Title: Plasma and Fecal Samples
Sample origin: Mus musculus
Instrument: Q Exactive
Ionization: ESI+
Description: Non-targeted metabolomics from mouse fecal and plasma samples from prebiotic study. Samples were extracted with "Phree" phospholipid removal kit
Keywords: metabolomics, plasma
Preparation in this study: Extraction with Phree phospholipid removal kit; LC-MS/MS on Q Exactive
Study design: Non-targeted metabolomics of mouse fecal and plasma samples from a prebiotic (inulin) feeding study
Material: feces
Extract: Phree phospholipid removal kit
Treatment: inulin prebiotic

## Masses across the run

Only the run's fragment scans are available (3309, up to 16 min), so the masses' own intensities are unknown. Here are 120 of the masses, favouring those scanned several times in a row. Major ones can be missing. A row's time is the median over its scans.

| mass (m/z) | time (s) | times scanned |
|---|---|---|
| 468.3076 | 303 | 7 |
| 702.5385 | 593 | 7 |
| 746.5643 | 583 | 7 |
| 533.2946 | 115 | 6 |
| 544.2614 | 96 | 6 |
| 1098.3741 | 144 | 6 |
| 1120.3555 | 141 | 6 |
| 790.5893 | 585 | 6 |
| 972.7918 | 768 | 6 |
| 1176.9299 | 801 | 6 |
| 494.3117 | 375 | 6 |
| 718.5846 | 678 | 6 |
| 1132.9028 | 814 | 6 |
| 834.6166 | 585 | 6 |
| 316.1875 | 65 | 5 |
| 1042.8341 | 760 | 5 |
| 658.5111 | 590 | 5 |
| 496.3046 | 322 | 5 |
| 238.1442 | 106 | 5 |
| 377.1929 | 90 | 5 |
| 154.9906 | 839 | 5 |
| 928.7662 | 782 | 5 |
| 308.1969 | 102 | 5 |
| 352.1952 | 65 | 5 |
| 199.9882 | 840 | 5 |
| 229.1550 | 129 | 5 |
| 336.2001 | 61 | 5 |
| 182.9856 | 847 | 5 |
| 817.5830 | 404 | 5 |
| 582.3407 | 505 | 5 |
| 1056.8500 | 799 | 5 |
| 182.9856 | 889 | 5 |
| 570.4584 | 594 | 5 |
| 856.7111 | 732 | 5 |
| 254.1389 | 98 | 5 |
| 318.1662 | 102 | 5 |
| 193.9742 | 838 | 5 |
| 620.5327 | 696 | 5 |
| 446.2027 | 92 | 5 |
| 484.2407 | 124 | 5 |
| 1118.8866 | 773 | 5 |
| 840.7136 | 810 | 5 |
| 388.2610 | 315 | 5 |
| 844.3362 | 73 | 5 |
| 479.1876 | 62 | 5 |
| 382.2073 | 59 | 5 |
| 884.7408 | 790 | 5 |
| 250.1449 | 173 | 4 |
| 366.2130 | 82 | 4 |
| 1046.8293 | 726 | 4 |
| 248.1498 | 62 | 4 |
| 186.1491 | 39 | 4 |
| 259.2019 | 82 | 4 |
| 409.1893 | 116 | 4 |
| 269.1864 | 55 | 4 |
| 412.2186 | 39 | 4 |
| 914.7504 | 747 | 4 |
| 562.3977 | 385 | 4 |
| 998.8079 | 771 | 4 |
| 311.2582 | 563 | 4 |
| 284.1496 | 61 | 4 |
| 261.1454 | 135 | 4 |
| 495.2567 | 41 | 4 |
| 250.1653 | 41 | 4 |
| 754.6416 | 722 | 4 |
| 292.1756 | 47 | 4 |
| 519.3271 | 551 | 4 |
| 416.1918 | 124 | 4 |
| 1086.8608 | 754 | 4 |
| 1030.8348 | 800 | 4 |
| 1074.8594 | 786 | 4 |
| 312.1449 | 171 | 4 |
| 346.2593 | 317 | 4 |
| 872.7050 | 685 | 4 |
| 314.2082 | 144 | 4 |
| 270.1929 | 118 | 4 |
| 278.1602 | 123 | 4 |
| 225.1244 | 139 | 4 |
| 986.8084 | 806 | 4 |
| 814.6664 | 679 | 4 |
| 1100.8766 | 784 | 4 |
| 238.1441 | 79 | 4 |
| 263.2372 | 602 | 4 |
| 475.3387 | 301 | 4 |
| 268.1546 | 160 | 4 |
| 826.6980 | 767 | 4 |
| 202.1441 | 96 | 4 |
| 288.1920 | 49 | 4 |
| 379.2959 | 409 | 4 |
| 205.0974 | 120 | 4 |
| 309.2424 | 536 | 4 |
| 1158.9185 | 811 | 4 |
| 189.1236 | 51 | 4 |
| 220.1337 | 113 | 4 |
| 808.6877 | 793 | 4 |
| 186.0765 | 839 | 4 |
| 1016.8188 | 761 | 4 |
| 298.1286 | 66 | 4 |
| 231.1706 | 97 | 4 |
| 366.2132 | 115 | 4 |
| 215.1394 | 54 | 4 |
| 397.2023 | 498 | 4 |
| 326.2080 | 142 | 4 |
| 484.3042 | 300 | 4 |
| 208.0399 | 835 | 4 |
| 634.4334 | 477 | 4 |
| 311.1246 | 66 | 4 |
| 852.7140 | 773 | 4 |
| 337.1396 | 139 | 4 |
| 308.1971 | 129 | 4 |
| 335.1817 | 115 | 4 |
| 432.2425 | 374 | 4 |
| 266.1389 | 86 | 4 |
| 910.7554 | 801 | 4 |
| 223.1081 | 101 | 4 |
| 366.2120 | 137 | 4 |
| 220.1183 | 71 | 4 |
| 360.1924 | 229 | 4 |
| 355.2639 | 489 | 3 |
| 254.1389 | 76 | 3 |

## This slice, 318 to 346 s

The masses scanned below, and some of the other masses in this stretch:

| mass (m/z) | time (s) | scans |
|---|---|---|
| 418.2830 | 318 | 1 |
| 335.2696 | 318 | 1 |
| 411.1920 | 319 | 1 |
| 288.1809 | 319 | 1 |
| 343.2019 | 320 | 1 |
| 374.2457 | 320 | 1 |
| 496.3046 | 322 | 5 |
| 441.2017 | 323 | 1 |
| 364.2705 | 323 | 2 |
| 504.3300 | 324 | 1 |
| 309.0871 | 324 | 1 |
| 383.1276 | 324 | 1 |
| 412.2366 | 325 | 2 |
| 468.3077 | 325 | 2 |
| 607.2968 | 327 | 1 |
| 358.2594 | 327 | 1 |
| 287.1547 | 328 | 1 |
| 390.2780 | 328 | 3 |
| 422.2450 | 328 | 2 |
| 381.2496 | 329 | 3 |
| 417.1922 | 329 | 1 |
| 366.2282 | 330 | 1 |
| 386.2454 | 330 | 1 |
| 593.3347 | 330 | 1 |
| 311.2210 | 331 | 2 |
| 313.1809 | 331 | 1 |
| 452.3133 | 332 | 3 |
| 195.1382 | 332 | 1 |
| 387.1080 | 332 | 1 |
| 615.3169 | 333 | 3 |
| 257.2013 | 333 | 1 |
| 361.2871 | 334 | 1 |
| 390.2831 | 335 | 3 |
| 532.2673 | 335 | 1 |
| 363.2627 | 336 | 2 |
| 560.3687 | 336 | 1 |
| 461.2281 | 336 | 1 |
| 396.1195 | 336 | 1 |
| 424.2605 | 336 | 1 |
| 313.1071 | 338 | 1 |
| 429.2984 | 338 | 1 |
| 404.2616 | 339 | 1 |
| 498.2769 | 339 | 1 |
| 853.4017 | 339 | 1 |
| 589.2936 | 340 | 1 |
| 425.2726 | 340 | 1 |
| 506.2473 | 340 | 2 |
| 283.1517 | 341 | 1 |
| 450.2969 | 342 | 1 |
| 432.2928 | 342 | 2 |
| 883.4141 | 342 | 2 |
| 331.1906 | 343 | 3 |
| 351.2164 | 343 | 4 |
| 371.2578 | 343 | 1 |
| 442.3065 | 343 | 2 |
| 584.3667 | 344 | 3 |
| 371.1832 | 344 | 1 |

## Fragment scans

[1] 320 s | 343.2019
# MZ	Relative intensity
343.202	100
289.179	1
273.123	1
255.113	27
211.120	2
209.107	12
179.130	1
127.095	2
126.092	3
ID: Fragments: 255.113 C15H15N2O2+, 209.107 C14H13N2+. Ion C20H27N2O3+; neutral C20H26N2O3, RDBE 9; structure open.

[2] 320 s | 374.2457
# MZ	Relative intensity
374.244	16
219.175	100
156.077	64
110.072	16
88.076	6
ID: Peaks explained: 219.175 C15H23O+, 156.077 C6H10N3O2+. Ion C21H32N3O3+, likely [M+H]+ of C21H31N3O3; structure open.
Candidates for C21H31N3O3 [M+H]+, with the chance of each: 0.20 CC(C)(C)c1cc(CNC(Cc2cnc[nH]2)C(=O)O)cc(C(C)(C)C)c1O (in silico); 0.80 not listed

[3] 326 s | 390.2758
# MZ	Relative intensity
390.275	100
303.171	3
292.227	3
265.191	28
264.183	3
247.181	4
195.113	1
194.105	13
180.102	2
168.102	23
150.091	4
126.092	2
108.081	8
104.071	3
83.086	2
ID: Assigned product ions: 265.191 C15H25N2O2+, 168.102 C9H14NO2+, 150.091 C9H12NO+, 108.081 C7H10N+. Level 4: C22H35N3O3 | [M+H]+.

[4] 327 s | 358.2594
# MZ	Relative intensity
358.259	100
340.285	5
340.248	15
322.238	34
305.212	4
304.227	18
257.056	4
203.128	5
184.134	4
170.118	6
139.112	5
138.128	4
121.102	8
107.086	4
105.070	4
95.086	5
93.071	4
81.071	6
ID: Assigned product ions: 322.238 C19H32NO3+, 304.227 C19H30NO2+. Ion C19H36NO5+, likely [M+H]+ of C19H35NO5; structure open.

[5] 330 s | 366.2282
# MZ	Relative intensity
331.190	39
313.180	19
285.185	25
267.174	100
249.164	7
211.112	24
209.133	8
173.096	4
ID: Fragments: 331.190 C20H27O4+, 313.180 C20H25O3+, 285.185 C19H25O2+, 267.174 C19H23O+. Ion C20H32NO5+, likely [M+NH4]+ of C20H28O5; structure open.

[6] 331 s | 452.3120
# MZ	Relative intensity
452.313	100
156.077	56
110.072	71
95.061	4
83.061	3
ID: The ion is C24H42N3O5+. This scan alone may not settle the call.

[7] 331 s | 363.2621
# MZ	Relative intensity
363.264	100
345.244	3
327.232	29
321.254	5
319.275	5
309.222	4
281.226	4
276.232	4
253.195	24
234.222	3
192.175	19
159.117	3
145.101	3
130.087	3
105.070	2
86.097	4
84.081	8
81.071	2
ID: By mass alone: 159.117 C12H15+, 145.101 C11H13+, 130.087 C6H12NO2+, 86.097 C5H12N+, 84.081 C5H10N+. Often a marker: 84.081 (lysine or pipecolate immonium); isomers are possible.

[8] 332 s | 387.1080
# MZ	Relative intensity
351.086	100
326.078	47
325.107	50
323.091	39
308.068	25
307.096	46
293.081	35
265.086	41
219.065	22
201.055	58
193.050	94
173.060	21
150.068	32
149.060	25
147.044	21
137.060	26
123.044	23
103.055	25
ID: Precursor loses 2 H2O to 351.086, CH2O2 + H2O to 323.091. Assigned product ions: 351.086 C20H15O6+, 201.055 C12H9O3+, 193.050 C10H9O4+. [M+H]+ of C20H18O8; a weak lead is DCA-CC, COc1cc(C2Oc3c(OC)cc(C=CC(=O)O)cc3C2C(=O)O)ccc1O or something close to it.
Candidates for C20H18O8 [M+H]+, with the chance of each: 0.15 DCA-CC, COc1cc(C2Oc3c(OC)cc(C=CC(=O)O)cc3C2C(=O)O)ccc1O; 0.12 COc1cc(C=C(C(=O)O)C(=Cc2ccc(O)c(OC)c2)C(=O)O)ccc1O; 0.73 not listed

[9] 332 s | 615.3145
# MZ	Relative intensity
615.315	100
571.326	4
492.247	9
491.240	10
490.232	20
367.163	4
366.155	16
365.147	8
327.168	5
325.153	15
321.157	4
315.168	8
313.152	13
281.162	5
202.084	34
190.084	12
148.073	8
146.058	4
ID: Precursor loses CO2 to 571.326. Peaks explained: 492.247 C26H35N3NaO5+, 490.232 C26H33N3NaO5+, 202.084 C10H13NNaO2+, 190.084 C9H13NNaO2+. [M+Na]+ of C33H44N4O6; best candidate, uncertain: Urobilinogen, CCC1=C(C)C(Cc2[nH]c(Cc3[nH]c(CC4NC(=O)C(C)=C4CC)c(C)c3CCC(=O)O)c(CCC(=O)O)c2C)NC1=O.
Candidates for C33H44N4O6 [M+Na]+, with the chance of each: 0.63 Urobilinogen, CCC1=C(C)C(Cc2[nH]c(Cc3[nH]c(CC4NC(=O)C(C)=C4CC)c(C)c3CCC(=O)O)c(CCC(=O)O)c2C)NC1=O; 0.04 CCC1=C(C)C(Cc2[nH]c(Cc3[nH]c(CC4NC(=O)C(CC)=C4C)c(C)c3CCC(=O)O)c(CCC(=O)O)c2C)NC1=O; 0.33 not listed

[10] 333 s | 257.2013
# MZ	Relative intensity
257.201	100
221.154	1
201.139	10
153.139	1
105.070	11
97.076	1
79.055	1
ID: Assigned product ions: 201.139 C13H17N2+, 153.139 C9H17N2+, 105.070 C8H9+, 97.076 C5H9N2+, 79.055 C6H7+. Tentative composition C17H25N2+.

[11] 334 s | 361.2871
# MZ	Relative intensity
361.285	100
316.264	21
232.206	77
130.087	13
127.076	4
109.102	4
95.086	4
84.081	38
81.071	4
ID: Fragment formulas: 316.264 C21H34NO+, 232.206 C16H26N+, 130.087 C6H12NO2+, 84.081 C5H10N+. Tentative composition C22H37N2O2+.

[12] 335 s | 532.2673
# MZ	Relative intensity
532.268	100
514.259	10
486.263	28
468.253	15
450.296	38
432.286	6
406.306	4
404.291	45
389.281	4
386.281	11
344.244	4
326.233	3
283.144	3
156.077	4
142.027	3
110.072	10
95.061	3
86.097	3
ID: Precursor loses H2O to 514.259, CH2O2 to 486.263, CH2O2 + H2O to 468.253. By mass alone: 156.077 C6H10N3O2+, 110.072 C5H8N3+, 95.061 C5H7N2+, 86.097 C5H12N+. Often a marker: 110.072 (histidine immonium); isomers are possible. Formula candidates: C24H42N3O8S+, score 0.13.

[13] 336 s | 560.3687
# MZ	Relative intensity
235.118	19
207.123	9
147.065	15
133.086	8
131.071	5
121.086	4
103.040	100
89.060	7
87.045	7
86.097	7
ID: By mass alone: 133.086 C6H13O3+, 103.040 C4H7O3+, 89.060 C4H9O2+, 87.045 C4H7O2+, 86.097 C5H12N+. Formula candidates: C27H56NNaO7P+, score 0.26; C31H50N3O6+, score 0.12.

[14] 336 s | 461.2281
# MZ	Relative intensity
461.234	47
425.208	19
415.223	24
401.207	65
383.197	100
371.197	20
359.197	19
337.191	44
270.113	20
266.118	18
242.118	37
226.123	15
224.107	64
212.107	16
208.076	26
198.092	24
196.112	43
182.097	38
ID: Precursor loses 2 H2O to 425.208, CH2O2 to 415.223, C2H4O2 to 401.207. Peaks explained: 401.207 C22H29N2O5+, 383.197 C22H27N2O4+, 337.191 C21H25N2O2+, 224.107 C15H14NO+. Ion C24H33N2O7+, likely [M+H]+ of C24H32N2O7; structure open.

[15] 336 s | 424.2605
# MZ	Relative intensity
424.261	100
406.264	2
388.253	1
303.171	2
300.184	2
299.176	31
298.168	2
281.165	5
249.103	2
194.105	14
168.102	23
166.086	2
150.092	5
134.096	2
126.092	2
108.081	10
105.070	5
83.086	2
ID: Assigned ions: 299.176 C18H23N2O2+, 281.165 C18H21N2O+, 168.102 C9H14NO2+, 108.081 C7H10N+. Tentative composition C25H34N3O3+.

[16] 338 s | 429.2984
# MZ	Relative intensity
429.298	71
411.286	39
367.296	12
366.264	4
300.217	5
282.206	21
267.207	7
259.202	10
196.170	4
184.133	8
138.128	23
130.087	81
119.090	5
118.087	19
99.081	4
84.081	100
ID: By mass alone: 138.128 C9H16N+, 130.087 C6H12NO2+, 118.087 C5H12NO2+, 84.081 C5H10N+. Often a marker: 84.081 (lysine or pipecolate immonium); isomers are possible.

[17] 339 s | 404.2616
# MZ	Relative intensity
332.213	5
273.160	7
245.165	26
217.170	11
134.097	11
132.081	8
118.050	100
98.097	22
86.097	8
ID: By mass alone: 134.097 C9H12N+, 132.081 C9H10N+, 118.050 C4H8NO3+, 98.097 C6H12N+, 86.097 C5H12N+.

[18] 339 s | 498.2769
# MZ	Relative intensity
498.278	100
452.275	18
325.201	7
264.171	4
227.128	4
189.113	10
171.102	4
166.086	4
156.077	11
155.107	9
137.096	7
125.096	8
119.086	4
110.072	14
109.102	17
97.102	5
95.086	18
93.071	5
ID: By mass alone: 156.077 C6H10N3O2+, 137.096 C9H13O+, 125.096 C8H13O+, 109.102 C8H13+, 95.086 C7H11+.

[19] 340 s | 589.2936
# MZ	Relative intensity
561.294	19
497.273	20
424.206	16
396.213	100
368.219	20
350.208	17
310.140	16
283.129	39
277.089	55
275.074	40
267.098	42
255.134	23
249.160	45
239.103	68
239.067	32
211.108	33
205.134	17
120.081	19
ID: By mass alone: 120.081 C8H10N+. Often a marker: 120.081 (phenylalanine immonium); isomers are possible.

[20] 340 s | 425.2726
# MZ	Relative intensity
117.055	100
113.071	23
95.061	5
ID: Ion C20H41O9+, likely [M+H]+ of C20H40O9; structure open.

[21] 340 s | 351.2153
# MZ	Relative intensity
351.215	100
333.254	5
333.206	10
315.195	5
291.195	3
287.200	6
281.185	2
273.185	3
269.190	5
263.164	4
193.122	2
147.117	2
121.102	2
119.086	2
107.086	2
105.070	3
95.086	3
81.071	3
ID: Precursor loses H2O to 333.206, 2 H2O to 315.195, C2H4O2 to 291.195, CH2O2 + H2O to 287.200. By mass alone: 121.102 C9H13+, 119.086 C9H11+, 105.070 C8H9+, 95.086 C7H11+, 81.071 C6H9+.

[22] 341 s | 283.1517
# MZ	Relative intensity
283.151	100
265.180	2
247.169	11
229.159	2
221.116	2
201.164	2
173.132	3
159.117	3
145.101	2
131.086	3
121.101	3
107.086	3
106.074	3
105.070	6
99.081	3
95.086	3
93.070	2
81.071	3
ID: Ion C13H24NaO5+, likely [M+Na]+ of C13H24O5; structure open. This ion alone may not settle the call.

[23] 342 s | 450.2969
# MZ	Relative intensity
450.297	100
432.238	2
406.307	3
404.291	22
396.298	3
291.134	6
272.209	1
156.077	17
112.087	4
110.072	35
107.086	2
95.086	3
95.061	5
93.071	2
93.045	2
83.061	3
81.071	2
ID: Precursor loses CH2O2 to 404.291. Ion C24H40N3O5+, likely [M+H]+ of C24H39N3O5; structure open. Class: Carboxylic acids and derivatives. This scan alone may not settle the call.

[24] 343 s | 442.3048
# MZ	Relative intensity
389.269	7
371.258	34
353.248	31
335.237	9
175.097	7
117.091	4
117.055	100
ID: By mass alone: 117.055 C5H9O3+. Formula candidates: C26H40N3O3+, score 0.47.

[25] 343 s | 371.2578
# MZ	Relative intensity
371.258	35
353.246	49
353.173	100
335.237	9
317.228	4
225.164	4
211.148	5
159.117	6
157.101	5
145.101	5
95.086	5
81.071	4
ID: Assigned product ions: 335.237 C24H31O+, 159.117 C12H15+, 145.101 C11H13+, 95.086 C7H11+. Ion C24H35O3+, likely [M+H-2H2O]+ of C24H38O5; structure open.

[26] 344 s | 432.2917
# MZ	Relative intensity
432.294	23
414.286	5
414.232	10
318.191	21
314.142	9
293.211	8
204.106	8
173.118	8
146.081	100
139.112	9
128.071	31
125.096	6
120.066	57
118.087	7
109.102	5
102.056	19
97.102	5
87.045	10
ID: By mass alone: 146.081 C6H12NO3+, 128.071 C6H10NO2+, 120.066 C4H10NO3+, 102.056 C4H8NO2+, 87.045 C4H7O2+.

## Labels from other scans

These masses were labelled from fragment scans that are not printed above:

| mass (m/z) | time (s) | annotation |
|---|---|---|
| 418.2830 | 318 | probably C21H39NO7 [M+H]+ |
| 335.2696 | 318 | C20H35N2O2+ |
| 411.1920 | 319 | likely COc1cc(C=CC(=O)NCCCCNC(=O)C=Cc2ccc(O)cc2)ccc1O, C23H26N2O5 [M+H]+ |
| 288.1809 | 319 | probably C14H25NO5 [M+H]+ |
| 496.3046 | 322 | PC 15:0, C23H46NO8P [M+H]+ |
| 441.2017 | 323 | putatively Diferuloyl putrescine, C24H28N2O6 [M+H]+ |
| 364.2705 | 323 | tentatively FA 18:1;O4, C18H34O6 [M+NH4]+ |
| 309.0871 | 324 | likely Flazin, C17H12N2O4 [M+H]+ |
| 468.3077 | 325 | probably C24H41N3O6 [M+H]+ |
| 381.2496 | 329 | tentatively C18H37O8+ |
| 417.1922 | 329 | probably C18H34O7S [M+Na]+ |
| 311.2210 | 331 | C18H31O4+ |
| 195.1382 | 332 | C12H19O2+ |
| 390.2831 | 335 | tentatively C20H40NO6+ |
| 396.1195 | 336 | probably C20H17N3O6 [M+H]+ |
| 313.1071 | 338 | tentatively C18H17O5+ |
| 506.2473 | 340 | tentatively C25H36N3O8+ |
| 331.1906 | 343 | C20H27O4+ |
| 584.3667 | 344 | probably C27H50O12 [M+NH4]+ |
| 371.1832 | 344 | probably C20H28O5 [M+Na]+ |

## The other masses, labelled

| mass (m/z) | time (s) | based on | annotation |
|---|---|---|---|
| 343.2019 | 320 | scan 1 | C20H27N2O3+ |
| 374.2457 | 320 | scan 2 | probably C21H31N3O3 [M+H]+ |
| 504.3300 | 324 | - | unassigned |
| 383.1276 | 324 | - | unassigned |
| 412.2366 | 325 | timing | probably [M+NH4]+ of the molecule that gives 417.1922 (C18H34O7S) |
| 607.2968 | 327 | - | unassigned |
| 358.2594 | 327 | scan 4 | probably C19H35NO5 [M+H]+ |
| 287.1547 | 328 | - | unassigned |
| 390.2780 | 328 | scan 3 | probably C22H35N3O3 [M+H]+ |
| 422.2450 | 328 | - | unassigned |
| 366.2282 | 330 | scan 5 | probably C20H28O5 [M+NH4]+ |
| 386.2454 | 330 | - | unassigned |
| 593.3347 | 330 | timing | probably [M+H]+ of the molecule that gives 615.3169 (tentatively Urobilinogen) |
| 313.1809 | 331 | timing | probably [M+H-2H2O]+ of the molecule that gives 366.2282 (C20H28O5) |
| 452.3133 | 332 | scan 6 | probably C24H42N3O5+ |
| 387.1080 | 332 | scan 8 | tentatively DCA-CC or an isomer, C20H18O8 [M+H]+ |
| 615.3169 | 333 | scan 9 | tentatively Urobilinogen, C33H44N4O6 [M+Na]+ |
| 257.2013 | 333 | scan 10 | tentatively C17H25N2+ |
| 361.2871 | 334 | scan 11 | tentatively C22H37N2O2+ |
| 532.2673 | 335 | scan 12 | unassigned |
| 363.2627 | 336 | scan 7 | unassigned |
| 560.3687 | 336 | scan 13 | unassigned |
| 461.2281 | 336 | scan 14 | probably C24H32N2O7 [M+H]+ |
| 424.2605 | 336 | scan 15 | tentatively C25H34N3O3+ |
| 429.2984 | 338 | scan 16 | unassigned |
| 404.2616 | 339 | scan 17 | unassigned |
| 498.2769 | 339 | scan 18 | unassigned |
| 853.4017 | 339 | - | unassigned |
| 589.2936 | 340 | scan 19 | unassigned |
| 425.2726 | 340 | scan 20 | probably C20H40O9 [M+H]+ |
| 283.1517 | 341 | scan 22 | probably C13H24O5 [M+Na]+ |
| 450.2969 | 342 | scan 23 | probably C24H39N3O5 [M+H]+ |
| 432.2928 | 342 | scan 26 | unassigned |
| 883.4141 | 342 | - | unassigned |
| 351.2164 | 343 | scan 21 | unassigned |
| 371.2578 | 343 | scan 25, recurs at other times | probably C24H38O5 [M+H-2H2O]+ (perhaps background, or a peak's tail) |
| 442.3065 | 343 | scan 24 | unassigned |

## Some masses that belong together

- At 329 s, 2 masses probably come from one molecule, C18H34O7S: 417.1922 [M+Na]+ and 412.2366 [M+NH4]+.
- At 330 s, 2 masses probably come from one molecule, C20H28O5: 366.2282 [M+NH4]+ and 313.1809 [M+H-2H2O]+.
- At 333 s, 2 masses probably come from one molecule, tentatively Urobilinogen (C33H44N4O6): 615.3169 [M+Na]+ and 593.3347 [M+H]+.